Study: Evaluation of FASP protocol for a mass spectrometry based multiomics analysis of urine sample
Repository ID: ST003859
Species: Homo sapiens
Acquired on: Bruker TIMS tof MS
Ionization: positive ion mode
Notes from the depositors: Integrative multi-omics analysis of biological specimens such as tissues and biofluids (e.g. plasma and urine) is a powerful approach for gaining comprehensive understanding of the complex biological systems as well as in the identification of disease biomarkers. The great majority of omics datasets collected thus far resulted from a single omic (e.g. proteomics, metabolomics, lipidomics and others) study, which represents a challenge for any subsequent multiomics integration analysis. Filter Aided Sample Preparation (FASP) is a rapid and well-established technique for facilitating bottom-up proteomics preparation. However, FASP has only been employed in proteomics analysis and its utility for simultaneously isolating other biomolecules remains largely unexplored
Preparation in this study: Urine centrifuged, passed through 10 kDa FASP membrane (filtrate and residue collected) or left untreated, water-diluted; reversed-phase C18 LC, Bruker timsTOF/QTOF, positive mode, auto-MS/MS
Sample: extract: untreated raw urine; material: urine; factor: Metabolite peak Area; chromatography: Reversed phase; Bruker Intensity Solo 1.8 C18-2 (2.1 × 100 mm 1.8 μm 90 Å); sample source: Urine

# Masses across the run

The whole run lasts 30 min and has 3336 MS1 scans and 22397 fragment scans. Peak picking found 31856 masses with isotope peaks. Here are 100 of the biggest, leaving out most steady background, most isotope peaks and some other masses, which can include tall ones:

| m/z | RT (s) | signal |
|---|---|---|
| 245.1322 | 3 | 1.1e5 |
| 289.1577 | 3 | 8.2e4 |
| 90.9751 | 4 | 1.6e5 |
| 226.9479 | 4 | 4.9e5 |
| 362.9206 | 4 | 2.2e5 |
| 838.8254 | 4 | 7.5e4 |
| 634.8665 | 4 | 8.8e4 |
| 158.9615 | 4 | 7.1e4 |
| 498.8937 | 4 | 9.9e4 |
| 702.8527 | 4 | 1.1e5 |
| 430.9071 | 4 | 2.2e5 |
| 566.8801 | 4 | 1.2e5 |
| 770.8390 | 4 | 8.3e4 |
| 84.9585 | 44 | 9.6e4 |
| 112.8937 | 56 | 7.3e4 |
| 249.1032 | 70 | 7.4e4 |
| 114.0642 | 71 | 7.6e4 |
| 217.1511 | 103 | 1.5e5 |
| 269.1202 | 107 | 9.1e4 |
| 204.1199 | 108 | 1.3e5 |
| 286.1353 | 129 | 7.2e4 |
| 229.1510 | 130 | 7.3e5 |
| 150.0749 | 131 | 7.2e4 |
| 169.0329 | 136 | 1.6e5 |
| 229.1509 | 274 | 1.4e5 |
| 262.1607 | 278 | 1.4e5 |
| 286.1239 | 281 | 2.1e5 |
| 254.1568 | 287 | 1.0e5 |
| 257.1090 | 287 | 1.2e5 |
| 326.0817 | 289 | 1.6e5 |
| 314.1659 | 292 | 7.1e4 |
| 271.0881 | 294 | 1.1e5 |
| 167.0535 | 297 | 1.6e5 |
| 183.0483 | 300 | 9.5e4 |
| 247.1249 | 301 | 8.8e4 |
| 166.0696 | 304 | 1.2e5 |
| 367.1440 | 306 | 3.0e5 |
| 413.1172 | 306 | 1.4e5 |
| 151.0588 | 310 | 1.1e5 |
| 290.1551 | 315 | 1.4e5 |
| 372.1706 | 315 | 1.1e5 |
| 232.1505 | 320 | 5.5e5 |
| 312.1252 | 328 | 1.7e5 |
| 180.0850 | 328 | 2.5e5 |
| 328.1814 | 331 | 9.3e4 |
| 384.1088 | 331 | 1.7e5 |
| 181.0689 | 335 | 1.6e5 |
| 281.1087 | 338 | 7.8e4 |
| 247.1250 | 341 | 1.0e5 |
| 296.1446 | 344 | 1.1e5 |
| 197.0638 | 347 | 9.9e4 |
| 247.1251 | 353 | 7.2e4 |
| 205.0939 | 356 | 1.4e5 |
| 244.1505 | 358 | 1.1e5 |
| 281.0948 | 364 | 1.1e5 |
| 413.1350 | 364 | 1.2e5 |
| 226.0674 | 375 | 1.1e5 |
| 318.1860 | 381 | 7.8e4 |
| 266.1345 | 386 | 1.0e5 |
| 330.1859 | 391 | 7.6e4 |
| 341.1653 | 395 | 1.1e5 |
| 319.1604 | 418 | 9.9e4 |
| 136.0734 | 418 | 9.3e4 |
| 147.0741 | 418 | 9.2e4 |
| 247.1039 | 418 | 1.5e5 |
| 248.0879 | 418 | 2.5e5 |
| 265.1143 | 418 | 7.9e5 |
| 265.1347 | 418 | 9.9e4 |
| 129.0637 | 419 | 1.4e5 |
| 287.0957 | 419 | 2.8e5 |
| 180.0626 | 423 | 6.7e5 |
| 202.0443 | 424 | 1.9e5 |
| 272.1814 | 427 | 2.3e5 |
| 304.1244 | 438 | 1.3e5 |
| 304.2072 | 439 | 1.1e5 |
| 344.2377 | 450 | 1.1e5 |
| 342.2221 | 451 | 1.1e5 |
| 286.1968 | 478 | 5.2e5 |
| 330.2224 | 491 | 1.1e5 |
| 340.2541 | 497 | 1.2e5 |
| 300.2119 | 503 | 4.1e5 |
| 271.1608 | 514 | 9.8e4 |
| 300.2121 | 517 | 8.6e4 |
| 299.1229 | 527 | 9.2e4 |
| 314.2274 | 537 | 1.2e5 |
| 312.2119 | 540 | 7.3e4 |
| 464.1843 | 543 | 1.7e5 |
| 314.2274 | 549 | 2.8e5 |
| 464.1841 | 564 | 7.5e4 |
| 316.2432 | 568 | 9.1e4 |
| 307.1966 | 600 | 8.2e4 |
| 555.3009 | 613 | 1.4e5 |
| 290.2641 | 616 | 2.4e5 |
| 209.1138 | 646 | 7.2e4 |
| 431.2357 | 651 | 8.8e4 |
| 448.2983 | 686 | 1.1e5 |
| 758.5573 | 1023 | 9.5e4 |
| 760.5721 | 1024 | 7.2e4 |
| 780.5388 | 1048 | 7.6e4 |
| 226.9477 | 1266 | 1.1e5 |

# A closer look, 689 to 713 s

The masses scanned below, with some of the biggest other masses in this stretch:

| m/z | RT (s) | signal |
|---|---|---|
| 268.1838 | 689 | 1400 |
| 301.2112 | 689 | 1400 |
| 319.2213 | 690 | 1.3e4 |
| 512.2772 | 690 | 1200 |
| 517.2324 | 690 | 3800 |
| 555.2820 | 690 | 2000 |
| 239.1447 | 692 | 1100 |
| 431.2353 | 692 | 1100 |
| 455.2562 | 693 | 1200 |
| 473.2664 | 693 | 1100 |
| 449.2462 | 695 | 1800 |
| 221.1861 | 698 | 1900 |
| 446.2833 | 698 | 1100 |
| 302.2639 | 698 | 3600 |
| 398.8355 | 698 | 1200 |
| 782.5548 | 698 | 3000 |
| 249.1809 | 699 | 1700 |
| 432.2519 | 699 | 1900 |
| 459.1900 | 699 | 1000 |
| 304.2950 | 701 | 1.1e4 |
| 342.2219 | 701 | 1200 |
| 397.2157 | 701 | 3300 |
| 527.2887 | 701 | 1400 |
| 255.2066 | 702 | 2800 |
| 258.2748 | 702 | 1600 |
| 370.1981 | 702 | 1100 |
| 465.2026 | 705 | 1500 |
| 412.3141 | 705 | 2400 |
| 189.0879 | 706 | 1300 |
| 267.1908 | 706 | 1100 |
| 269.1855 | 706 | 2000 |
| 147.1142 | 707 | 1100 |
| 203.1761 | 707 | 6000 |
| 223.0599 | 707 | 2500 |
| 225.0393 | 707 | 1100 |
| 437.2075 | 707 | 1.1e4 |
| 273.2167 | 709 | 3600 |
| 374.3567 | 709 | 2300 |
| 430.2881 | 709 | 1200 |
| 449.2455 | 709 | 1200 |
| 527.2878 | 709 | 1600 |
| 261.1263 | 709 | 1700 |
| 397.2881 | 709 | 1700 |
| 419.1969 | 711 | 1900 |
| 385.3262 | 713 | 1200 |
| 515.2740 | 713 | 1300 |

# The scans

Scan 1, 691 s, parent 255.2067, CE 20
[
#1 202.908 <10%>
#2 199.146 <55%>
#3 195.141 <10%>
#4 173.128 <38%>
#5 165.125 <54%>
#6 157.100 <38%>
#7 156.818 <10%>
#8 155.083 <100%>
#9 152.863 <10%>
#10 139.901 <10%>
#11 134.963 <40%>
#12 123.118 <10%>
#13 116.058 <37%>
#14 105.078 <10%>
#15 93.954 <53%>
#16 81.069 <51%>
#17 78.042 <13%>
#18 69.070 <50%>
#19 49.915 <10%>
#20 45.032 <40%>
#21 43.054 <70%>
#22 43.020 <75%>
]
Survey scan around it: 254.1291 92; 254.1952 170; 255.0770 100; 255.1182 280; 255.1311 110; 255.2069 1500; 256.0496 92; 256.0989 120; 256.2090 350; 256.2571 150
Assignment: Neutral losses: C4H8 to 199.146. By mass alone: 69.070 C5H9+, 45.032 C2H5O+, 43.054 C3H7+.

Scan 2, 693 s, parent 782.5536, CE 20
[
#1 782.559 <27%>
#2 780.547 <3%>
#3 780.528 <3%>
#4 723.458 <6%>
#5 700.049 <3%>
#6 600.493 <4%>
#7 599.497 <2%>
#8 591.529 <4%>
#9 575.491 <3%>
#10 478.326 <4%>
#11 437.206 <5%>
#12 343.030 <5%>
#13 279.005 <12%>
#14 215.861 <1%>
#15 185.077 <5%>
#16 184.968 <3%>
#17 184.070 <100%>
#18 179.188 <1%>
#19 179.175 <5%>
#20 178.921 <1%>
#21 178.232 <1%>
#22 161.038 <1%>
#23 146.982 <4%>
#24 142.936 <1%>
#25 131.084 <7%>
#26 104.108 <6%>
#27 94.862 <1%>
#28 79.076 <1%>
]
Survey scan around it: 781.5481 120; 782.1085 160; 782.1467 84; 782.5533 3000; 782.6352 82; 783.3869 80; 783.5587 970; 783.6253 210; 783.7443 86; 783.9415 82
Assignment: Ion formula probably C42H82NNaO8P+. A better scan would help confirm this.
Fragment ions:
782.559 precursor
104.108 C5H14NO+

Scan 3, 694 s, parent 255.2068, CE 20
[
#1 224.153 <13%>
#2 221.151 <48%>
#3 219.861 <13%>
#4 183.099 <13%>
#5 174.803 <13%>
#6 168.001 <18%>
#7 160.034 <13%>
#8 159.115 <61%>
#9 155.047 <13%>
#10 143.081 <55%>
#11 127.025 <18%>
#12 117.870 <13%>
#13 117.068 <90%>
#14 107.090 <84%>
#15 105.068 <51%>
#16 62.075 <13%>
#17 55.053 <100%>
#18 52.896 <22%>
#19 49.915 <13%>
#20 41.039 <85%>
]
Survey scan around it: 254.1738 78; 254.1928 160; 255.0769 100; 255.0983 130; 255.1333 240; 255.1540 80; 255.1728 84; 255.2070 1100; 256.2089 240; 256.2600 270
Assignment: Ranked ion formulas (unconfirmed): C19H27+ 0.29; C14H27N2O2+ 0.24. By mass alone: 55.053 C4H7+, 41.039 C3H5+.

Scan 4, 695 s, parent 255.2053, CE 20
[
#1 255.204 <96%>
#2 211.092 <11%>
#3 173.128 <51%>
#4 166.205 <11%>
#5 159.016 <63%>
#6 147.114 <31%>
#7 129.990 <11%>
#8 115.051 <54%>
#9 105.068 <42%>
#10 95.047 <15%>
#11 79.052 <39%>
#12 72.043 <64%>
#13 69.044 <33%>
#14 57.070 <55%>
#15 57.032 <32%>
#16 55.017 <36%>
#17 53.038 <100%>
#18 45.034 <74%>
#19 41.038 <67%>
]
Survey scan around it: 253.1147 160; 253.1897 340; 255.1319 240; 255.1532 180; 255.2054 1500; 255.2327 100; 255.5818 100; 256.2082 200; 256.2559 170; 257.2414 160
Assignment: Ranked ion formulas (unconfirmed): C14H27N2O2+ 0.83. If C14H27N2O2+: fragments: 173.128 C8H17N2O2+, 147.114 C11H15+, 115.051 C4H7N2O2+, 105.068 C8H9+, 95.047 C6H7O+, 79.052 C6H7+, 72.043 C3H6NO+, 69.044 C3H5N2+, 57.070 C4H9+, 57.032 C3H5O+, 55.017 C3H3O+, 53.038 C4H5+, 45.034 C2H5O+, 41.038 C3H5+.

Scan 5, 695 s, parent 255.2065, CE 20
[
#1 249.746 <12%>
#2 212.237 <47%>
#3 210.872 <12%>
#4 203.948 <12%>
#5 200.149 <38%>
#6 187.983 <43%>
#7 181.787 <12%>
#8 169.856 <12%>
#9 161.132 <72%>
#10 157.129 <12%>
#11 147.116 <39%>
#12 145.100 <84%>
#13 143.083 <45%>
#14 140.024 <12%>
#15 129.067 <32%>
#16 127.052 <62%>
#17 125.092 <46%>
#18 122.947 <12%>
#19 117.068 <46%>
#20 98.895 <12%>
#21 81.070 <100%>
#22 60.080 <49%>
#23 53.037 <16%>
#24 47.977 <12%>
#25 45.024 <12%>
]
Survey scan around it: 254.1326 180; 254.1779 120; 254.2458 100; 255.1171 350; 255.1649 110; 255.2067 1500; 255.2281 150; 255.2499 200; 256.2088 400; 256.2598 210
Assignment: Ranked ion formulas (unconfirmed): C14H27N2O2+ 0.19. By mass alone: 81.070 C6H9+, 60.080 C3H10N+.

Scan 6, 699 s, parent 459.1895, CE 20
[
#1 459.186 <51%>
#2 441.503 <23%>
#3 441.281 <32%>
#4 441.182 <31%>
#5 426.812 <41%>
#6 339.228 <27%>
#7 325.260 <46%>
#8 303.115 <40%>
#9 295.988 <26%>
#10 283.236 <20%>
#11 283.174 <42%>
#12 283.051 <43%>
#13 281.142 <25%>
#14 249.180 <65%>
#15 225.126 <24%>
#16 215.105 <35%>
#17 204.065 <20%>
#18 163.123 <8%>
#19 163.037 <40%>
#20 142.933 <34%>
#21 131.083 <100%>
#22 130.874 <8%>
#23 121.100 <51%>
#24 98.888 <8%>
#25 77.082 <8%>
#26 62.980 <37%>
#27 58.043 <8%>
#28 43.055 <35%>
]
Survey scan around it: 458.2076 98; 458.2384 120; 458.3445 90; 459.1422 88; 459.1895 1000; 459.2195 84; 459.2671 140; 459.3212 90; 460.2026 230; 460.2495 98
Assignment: Neutral losses: H2O to 441.182. By mass alone: 43.055 C3H7+.

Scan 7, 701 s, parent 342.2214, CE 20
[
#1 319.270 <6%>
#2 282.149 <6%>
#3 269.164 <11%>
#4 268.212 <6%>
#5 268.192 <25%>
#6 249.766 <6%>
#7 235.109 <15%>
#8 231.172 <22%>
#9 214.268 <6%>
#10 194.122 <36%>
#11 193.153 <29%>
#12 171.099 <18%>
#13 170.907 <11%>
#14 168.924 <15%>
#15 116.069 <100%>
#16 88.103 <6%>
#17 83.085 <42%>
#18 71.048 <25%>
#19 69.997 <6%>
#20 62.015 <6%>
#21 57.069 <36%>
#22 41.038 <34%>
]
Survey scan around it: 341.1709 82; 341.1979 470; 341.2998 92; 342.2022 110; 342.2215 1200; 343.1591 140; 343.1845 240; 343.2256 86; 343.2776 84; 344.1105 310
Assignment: Ranked ion formulas (unconfirmed): C18H32NO5+ 0.09. By mass alone: 116.069 C5H10NO2+, 83.085 C6H11+, 57.069 C4H9+, 41.038 C3H5+.

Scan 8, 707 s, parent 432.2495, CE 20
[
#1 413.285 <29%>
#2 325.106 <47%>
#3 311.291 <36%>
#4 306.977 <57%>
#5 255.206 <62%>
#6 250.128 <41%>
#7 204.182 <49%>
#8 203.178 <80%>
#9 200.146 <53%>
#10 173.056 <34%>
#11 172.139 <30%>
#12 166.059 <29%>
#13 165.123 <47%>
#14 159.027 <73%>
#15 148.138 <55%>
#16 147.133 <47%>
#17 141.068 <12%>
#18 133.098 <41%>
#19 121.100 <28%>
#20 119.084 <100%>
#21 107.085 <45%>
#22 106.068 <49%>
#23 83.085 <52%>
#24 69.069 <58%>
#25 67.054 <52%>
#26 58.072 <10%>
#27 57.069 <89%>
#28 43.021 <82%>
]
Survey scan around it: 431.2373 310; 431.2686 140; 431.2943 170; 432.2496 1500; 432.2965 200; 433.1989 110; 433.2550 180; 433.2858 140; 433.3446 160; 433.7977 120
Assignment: By mass alone: 83.085 C6H11+, 69.069 C5H9+, 57.069 C4H9+.

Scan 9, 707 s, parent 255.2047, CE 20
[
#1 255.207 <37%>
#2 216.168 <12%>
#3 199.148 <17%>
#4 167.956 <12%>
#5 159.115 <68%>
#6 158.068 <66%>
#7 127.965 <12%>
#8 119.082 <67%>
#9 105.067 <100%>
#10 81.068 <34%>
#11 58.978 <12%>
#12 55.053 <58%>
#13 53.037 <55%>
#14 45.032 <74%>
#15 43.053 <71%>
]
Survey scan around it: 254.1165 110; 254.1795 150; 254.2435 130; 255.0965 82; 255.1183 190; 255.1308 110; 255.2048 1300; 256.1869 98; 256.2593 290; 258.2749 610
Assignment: Ranked ion formulas (unconfirmed): C14H27N2O2+ 0.84. If C14H27N2O2+: fragments: 159.115 C12H15+, 119.082 C4H11N2O2+, 105.067 C3H9N2O2+, 81.068 C6H9+, 55.053 C4H7+, 53.037 C4H5+, 45.032 C2H5O+, 43.053 C3H7+.

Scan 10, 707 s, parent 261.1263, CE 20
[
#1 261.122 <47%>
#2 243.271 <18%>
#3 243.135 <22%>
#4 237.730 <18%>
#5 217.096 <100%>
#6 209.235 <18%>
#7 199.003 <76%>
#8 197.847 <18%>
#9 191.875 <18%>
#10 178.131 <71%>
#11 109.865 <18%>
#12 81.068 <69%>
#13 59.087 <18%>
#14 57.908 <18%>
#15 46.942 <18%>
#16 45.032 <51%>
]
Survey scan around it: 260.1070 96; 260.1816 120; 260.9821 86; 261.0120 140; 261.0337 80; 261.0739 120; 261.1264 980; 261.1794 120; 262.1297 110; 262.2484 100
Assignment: By mass alone: 59.087 C4H11+, 45.032 C2H5O+.

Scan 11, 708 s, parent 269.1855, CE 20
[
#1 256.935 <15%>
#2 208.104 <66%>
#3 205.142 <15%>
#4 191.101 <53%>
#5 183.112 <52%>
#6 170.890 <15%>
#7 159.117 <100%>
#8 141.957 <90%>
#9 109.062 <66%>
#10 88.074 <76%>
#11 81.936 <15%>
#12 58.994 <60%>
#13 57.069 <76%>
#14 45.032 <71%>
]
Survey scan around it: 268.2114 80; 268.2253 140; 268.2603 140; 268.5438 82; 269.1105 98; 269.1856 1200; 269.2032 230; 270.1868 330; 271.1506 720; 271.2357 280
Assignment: By mass alone: 88.074 C4H10NO+, 57.069 C4H9+, 45.032 C2H5O+.

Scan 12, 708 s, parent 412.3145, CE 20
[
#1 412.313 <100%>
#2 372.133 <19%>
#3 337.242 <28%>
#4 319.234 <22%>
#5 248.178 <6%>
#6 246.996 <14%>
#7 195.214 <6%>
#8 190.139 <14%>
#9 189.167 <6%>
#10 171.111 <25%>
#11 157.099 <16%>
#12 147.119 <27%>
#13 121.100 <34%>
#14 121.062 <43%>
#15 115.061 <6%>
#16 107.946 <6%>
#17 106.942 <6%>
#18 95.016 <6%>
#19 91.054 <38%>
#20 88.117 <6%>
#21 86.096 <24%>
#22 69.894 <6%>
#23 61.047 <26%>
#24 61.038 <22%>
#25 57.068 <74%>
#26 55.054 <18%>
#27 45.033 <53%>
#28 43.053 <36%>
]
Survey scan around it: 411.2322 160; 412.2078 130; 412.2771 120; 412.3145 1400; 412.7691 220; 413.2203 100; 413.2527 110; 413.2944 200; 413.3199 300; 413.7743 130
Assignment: Ranked ion formulas (unconfirmed): C22H42N3O4+ 0.26. By mass alone: 86.096 C5H12N+, 57.068 C4H9+, 55.054 C4H7+, 45.033 C2H5O+, 43.053 C3H7+. Often a marker: 86.096 (leucine or isoleucine immonium); isomers are possible.

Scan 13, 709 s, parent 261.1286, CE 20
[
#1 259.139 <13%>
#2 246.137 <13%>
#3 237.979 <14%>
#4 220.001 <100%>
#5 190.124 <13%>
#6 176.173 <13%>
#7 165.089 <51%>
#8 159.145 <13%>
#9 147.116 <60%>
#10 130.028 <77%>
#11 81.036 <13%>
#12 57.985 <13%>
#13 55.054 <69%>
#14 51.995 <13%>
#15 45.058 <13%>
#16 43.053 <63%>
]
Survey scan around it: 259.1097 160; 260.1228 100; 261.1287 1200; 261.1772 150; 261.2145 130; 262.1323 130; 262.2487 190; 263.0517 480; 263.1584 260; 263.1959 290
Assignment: By mass alone: 55.054 C4H7+, 43.053 C3H7+.

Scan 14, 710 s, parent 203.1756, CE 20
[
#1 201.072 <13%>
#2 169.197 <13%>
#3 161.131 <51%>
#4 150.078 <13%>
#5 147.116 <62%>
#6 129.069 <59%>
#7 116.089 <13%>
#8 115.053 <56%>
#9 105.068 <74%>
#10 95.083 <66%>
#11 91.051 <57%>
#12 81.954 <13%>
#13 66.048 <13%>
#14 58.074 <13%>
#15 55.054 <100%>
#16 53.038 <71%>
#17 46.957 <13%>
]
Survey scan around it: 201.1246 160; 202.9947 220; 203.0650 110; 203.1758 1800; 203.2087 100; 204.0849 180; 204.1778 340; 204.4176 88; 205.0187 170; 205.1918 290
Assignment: Ion formula probably C15H23+. Possibly formed in the source.
Fragment ions:
161.131 C12H17+
147.116 C11H15+
105.068 C8H9+
55.054 C4H7+
53.038 C4H5+

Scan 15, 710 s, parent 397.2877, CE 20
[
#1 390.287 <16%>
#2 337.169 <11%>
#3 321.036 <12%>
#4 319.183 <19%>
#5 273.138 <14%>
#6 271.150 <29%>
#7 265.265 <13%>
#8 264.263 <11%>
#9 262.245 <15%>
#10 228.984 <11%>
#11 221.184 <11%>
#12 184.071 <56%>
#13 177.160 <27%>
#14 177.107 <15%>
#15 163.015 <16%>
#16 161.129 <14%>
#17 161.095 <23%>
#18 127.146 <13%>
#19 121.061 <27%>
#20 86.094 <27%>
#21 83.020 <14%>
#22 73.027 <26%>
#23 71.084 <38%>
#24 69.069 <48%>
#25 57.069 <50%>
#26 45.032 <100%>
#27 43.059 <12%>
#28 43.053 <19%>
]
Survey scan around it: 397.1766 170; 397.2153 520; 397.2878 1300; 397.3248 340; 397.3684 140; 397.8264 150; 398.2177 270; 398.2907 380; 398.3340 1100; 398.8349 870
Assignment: By mass alone: 127.146 C9H19+, 73.027 C3H5O2+, 71.084 C5H11+, 69.069 C5H9+, 57.069 C4H9+, 45.032 C2H5O+, 43.053 C3H7+. The spectrum may be mixed.

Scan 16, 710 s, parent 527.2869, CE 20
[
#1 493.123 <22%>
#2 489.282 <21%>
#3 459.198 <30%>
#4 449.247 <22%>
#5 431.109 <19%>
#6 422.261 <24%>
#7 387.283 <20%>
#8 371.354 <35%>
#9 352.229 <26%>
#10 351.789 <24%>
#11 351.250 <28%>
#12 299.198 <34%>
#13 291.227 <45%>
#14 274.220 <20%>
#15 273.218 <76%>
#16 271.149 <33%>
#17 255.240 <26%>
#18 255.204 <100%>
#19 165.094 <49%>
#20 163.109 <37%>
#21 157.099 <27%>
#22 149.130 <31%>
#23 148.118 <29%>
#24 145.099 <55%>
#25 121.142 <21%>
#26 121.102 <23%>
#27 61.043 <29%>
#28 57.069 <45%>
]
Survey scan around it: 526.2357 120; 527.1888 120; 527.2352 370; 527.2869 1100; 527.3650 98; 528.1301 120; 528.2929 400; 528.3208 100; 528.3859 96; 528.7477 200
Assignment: By mass alone: 121.102 C9H13+, 57.069 C4H9+.

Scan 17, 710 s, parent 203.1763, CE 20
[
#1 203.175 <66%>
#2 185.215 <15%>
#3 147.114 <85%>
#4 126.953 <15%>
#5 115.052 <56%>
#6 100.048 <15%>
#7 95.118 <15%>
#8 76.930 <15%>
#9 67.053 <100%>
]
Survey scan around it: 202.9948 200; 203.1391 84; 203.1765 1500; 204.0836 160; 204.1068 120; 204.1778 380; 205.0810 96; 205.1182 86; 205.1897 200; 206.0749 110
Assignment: Neutral losses: C4H8 to 147.114.

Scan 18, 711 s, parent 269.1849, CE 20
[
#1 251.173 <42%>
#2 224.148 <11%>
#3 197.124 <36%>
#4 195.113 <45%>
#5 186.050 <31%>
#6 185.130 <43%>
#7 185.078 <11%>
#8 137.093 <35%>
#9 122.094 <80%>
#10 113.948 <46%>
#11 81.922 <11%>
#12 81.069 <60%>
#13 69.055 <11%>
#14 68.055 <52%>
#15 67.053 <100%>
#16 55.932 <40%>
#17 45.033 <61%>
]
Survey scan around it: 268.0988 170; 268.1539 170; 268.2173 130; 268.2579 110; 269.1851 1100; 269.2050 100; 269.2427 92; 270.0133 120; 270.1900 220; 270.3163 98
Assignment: Neutral losses: H2O to 251.173. By mass alone: 45.033 C2H5O+.

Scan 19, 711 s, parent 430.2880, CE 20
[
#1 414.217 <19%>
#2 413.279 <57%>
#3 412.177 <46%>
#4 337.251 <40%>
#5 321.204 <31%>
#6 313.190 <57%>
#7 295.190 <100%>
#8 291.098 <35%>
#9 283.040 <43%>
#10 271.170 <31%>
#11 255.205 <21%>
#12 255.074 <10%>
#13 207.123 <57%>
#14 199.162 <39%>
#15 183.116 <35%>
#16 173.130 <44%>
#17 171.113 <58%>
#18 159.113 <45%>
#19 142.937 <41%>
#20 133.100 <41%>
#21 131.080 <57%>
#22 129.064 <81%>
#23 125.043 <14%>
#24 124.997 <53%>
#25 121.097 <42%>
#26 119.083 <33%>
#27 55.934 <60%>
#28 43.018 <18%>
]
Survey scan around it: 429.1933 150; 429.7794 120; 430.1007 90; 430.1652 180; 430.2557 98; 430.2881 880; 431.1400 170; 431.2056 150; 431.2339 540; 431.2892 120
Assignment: Ion formula probably C26H40NO4+. A better scan would help confirm this. Much of the strong signal is not assigned to this ion.

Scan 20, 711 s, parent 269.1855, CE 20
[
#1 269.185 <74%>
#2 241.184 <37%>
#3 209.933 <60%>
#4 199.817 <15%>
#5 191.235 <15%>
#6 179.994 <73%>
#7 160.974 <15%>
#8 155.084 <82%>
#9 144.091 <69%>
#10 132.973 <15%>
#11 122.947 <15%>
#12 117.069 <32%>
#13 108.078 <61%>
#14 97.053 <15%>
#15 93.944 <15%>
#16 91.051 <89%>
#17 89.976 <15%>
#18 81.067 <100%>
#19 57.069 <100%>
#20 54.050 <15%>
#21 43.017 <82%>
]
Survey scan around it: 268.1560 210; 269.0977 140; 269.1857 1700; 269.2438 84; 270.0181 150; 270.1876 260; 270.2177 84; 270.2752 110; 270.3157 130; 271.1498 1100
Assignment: By mass alone: 57.069 C4H9+, 43.017 C2H3O+.

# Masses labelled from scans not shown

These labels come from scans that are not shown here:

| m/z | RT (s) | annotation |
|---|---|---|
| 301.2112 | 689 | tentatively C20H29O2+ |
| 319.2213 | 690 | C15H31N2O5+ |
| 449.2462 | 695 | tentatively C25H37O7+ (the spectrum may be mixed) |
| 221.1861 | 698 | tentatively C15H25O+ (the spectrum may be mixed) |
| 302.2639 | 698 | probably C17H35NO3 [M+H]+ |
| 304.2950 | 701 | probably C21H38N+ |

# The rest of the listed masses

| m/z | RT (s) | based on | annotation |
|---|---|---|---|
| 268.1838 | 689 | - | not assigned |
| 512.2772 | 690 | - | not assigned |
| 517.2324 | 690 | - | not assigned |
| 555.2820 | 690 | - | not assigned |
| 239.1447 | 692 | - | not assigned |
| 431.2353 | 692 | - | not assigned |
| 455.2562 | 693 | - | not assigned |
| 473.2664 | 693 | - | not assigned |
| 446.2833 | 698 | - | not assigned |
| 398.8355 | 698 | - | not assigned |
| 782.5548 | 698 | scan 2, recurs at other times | tentatively C42H82NNaO8P+ (perhaps background, or a peak's tail) |
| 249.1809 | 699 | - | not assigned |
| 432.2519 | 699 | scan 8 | not assigned |
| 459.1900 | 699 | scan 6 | not assigned |
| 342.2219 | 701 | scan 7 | not assigned |
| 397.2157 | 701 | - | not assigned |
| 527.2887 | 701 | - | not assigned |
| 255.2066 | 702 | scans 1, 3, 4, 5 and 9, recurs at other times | not assigned (perhaps background, or a peak's tail) |
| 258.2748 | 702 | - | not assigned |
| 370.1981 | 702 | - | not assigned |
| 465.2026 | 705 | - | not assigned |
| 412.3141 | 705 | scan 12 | not assigned |
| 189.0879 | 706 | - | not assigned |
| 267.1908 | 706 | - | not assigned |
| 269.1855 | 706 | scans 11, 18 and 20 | not assigned |
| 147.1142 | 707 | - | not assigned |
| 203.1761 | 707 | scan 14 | tentatively C15H23+ |
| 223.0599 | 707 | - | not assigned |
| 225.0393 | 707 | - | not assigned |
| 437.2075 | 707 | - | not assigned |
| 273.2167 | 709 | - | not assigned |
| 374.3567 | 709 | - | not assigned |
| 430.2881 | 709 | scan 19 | tentatively C26H40NO4+ (the spectrum may be mixed) |
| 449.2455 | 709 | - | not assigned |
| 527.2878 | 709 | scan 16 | not assigned |
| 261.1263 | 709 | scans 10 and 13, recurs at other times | not assigned (perhaps background, or a peak's tail) |
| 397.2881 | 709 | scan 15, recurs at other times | not assigned (perhaps background, or a peak's tail) |
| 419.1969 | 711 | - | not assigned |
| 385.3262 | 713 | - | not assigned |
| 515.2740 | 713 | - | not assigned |